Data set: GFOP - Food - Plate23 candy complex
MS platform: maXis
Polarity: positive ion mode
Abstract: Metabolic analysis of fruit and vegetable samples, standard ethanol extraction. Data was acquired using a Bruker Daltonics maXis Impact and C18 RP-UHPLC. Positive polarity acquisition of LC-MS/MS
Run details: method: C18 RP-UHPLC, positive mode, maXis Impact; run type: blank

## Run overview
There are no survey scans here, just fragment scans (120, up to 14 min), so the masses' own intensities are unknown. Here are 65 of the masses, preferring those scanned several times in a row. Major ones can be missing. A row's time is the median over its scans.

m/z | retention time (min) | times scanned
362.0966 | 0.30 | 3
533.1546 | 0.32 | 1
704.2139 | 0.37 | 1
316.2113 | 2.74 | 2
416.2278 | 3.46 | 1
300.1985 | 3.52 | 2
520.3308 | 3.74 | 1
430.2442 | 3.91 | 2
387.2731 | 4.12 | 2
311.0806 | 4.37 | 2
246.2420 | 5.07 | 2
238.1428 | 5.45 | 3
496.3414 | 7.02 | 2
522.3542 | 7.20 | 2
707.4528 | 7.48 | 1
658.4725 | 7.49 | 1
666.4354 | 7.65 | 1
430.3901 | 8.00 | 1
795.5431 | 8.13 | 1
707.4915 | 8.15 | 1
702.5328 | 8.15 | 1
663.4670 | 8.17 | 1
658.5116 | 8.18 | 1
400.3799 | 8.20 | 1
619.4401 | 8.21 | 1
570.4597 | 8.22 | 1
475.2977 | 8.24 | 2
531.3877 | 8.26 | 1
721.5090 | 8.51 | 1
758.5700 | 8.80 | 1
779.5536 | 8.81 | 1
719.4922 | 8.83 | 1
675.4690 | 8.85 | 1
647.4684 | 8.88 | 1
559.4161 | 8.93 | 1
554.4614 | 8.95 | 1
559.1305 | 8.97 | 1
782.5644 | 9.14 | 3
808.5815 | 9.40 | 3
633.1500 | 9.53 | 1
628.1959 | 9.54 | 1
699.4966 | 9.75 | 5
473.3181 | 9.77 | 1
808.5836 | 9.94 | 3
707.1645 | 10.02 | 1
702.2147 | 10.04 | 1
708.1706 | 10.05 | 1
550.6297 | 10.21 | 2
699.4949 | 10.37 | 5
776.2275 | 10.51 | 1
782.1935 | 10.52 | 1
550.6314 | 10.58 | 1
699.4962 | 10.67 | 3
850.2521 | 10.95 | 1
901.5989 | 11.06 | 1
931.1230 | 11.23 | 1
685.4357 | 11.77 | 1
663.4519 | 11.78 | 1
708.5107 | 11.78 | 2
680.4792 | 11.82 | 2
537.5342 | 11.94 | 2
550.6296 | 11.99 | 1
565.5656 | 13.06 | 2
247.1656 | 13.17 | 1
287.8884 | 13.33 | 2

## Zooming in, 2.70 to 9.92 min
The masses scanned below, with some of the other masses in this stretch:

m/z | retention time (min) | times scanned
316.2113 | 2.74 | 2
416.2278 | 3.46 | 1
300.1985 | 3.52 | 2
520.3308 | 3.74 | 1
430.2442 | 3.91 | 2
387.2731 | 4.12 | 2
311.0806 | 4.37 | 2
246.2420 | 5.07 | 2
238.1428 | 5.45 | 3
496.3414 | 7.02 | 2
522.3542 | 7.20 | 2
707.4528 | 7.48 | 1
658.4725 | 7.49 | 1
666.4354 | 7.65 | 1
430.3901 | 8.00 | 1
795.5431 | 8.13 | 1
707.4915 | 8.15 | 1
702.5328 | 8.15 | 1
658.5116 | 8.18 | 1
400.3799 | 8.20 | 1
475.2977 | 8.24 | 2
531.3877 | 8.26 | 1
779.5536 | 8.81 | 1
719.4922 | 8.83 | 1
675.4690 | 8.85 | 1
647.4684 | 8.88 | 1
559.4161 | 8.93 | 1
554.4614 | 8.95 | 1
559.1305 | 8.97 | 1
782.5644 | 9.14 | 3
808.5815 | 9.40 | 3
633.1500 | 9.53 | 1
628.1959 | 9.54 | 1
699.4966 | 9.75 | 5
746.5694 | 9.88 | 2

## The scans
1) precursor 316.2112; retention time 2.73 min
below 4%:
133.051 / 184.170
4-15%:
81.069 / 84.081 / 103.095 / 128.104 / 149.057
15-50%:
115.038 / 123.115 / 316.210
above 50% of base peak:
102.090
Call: Ion formula probably C16H30NO5+. The call may need more than this one scan.
Candidates for C16H29NO5 [M+H]+, with the chance of each: COC(=O)CCC(=O)OCCN1C(C)(C)CC(O)CC1(C)C: 18%; C=C(CC(=O)OC)OOCCN1C(C)(C)CC(O)CC1(C)C: 8%; COC(=O)CCC(=O)OCCN1C(C)(C)CCC(O)C1(C)C: 3%; something else: 71%
Peak assignments: 316.210 C16H30NO5+ (precursor); 102.090 C5H12NO+; 84.081 C5H10N+; 81.069 C6H9+

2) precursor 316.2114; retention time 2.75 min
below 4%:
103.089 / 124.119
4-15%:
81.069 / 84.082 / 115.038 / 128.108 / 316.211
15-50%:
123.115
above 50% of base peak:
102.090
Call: Likely formula C16H29NO5 ([M+H]+, ion C16H30NO5+). Class: Fatty Acyls.
Candidates for C16H29NO5 [M+H]+, with the chance of each: COC(=O)CCC(=O)OCCN1C(C)(C)CC(O)CC1(C)C: 11%; CC1(C)CC(OC(=O)CCCC(=O)O)CC(C)(C)N1CCO (in silico): 3%; COC(=O)CCC(=O)OC1CC(C)(C)N(CCO)C(C)(C)C1 (in silico): 3%; something else: 83%
Peak assignments: 316.211 C16H30NO5+ (precursor); 115.038 C5H7O3+; 102.090 C5H12NO+; 81.069 C6H9+

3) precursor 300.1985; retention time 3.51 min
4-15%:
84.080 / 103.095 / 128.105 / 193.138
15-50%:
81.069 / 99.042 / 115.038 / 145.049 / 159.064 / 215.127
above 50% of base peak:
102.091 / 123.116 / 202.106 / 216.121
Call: Likely magnesium adduct ion: MgC12H31NO4Na+.

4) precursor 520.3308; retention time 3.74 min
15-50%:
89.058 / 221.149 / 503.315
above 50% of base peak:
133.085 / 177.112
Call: [M+NH4]+ of C22H46O12, probably undecaethylene glycol, OCCOCCOCCOCCOCCOCCOCCOCCOCCOCCOCCO. Class: Organooxygen compounds.
Candidates for C22H46O12 [M+NH4]+, with the chance of each: undecaethylene glycol, OCCOCCOCCOCCOCCOCCOCCOCCOCCOCCOCCO: 85%; something else: 15%
Peak assignments: 177.112 C8H17O4+ from *CCOCCOCCOCCO; 133.085 C6H13O3+ from *CCOCCOCCO

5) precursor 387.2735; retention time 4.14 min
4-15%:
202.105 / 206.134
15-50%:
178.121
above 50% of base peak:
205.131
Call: Composition C20H36N4NaO2+; not identified further.
Peak assignments: 205.131 C10H18N2NaO+; 178.121 C11H16NO+

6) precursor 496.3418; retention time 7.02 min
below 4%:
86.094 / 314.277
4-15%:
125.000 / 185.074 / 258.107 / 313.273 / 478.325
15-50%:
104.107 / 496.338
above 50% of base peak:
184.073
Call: LPC 16:0, C24H50NO7P, [M+H]+; lysophosphatidylcholine by its class-specific fragments.
Peak assignments: 496.338 C24H51NO7P+ (precursor); 478.325 C24H49NO6P+ (loss of H2O); 313.273 C19H37O3+; 184.073 C5H15NO4P+; 125.000 C2H6O4P+; 104.107 C5H14NO+

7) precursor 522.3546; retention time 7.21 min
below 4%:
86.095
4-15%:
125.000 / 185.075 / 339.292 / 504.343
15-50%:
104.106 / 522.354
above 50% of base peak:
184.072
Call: LPC 18:1, C26H52NO7P, [M+H]+; lysophosphatidylcholine by its class-specific fragments. The chain is known only by its carbons and double bonds.
Peak assignments: 522.354 C26H53NO7P+ (precursor); 504.343 C26H51NO6P+ (loss of H2O); 184.072 C5H15NO4P+; 125.000 C2H6O4P+; 104.106 C5H14NO+

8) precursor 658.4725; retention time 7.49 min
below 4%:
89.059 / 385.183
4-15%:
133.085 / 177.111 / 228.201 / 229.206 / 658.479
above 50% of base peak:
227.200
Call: [M+NH4]+ of C32H64O12; probably CCCCCCCCCCCC(=O)OCCOCCOCCOCCOCCOCCOCCOCCOCCOCCO or a near isomer. Class: Fatty Acyls.
Peak assignments: 658.479 C32H68NO12+ (precursor); 227.200 C14H27O2+; 177.111 C8H17O4+; 133.085 C6H13O3+

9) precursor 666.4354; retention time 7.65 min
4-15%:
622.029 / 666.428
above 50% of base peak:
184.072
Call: A weak lead: PC 25:1;O2, C33H64NO10P, [M+H]+.
Peak assignments: 666.428 C33H65NO10P+ (precursor); 184.072 C5H15NO4P+

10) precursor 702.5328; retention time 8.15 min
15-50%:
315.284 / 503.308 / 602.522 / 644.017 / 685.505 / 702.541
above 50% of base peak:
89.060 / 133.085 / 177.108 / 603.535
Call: Losses from the precursor: NH3 to 685.505. By mass alone: 89.060 C4H9O2+. Commonly read as 89.060 (polyethylene glycol unit), though other structures fit.

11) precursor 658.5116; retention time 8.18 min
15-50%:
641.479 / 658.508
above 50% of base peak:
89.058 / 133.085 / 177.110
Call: Tentatively C13-Alcohol-10-ethoxylate, CCCCCCCCCCCCCOCCOCCOCCOCCOCCOCCOCCOCCOCCOCCO or a related isomer (C33H68O11, [M+NH4]+).

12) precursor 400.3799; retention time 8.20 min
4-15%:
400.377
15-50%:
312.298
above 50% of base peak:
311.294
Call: Tentatively 2-hydroxyethyl-dimethyl-(2-octadecanoyloxyethyl)azanium, CCCCCCCCCCCCCCCCCC(=O)OCC[N+](C)(C)CCO or a related isomer (C24H50NO3, [M]+).
Peak assignments: 400.377 C24H50NO3+ (precursor); 311.294 C20H39O2+ (loss of C4H11NO)

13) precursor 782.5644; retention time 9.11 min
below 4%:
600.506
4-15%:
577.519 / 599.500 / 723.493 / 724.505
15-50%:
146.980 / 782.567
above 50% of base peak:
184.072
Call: Composition C42H82NNaO8P+; not identified further. Class: Glycerophospholipids.
Peak assignments: 782.567 C42H82NNaO8P+ (precursor); 723.493 C39H73NaO8P+ (loss of C3H9N); 577.519 C37H69O4+; 146.980 C2H5NaO4P+

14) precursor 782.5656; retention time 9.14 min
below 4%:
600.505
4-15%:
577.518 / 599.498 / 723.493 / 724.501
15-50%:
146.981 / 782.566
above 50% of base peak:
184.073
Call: Composition C42H82NNaO8P+; not identified further. Class: Glycerophospholipids.
Peak assignments: 723.493 C39H73NaO8P+ (loss of C3H9N); 146.981 C2H5NaO4P+

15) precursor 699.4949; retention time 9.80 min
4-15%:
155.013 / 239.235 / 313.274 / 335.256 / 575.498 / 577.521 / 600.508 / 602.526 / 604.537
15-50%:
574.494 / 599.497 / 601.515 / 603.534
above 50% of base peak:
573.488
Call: Likely formula C39H71O8P ([M+H]+, ion C39H72O8P+). Class: Glycerophospholipids.
Peak assignments: 603.534 C39H71O4+ (loss of HO4P); 601.515 C39H69O4+ (loss of H3PO4); 573.488 C37H65O4+; 335.256 C21H35O3+; 313.274 C19H37O3+; 239.235 C16H31O+

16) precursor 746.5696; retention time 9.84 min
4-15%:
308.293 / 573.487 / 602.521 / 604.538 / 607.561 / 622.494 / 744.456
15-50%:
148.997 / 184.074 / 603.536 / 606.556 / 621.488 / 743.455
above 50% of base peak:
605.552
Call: Composition C41H81NO8P+; not identified further. Class: Glycerophospholipids.
Peak assignments: 604.538 C35H75NO4P+; 603.536 C39H71O4+; 308.293 C20H38NO+; 184.074 C5H15NO4P+

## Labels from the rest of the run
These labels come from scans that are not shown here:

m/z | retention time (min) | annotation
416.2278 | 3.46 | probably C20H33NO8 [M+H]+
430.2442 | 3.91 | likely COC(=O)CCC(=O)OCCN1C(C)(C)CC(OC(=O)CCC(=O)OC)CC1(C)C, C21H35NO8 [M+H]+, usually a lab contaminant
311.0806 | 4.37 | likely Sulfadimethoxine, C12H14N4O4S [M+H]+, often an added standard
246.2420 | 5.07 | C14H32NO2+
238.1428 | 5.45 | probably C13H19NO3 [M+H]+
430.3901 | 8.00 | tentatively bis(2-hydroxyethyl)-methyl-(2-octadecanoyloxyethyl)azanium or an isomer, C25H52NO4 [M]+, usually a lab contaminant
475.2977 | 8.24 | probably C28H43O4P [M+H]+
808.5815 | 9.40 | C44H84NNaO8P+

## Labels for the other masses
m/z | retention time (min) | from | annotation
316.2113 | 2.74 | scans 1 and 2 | probably C16H29NO5 [M+H]+
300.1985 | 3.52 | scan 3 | probably a magnesium adduct ion
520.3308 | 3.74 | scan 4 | likely undecaethylene glycol, C22H46O12 [M+NH4]+, usually a lab contaminant
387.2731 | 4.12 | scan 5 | C20H36N4NaO2+
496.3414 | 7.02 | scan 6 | LPC 16:0, C24H50NO7P [M+H]+
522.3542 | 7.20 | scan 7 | LPC 18:1, C26H52NO7P [M+H]+
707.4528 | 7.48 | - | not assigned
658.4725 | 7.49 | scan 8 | likely CCCCCCCCCCCC(=O)OCCOCCOCCOCCOCCOCCOCCOCCOCCOCCO or an isomer, C32H64O12 [M+NH4]+, usually a lab contaminant
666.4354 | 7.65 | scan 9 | tentatively PC 25:1;O2, C33H64NO10P [M+H]+
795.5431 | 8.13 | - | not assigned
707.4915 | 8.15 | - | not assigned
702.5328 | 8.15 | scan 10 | not assigned
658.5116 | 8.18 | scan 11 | tentatively C13-Alcohol-10-ethoxylate or an isomer, C33H68O11 [M+NH4]+, usually a lab contaminant
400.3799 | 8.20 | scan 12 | tentatively 2-hydroxyethyl-dimethyl-(2-octadecanoyloxyethyl)azanium or an isomer, C24H50NO3 [M]+, usually a lab contaminant
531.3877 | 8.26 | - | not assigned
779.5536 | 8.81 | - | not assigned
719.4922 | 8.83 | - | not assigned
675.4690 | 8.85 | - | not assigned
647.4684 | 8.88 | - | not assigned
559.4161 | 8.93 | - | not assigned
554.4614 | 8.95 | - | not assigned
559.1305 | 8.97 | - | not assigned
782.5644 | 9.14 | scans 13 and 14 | C42H82NNaO8P+
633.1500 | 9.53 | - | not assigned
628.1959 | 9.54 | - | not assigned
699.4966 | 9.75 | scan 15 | probably C39H71O8P [M+H]+
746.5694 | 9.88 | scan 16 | C41H81NO8P+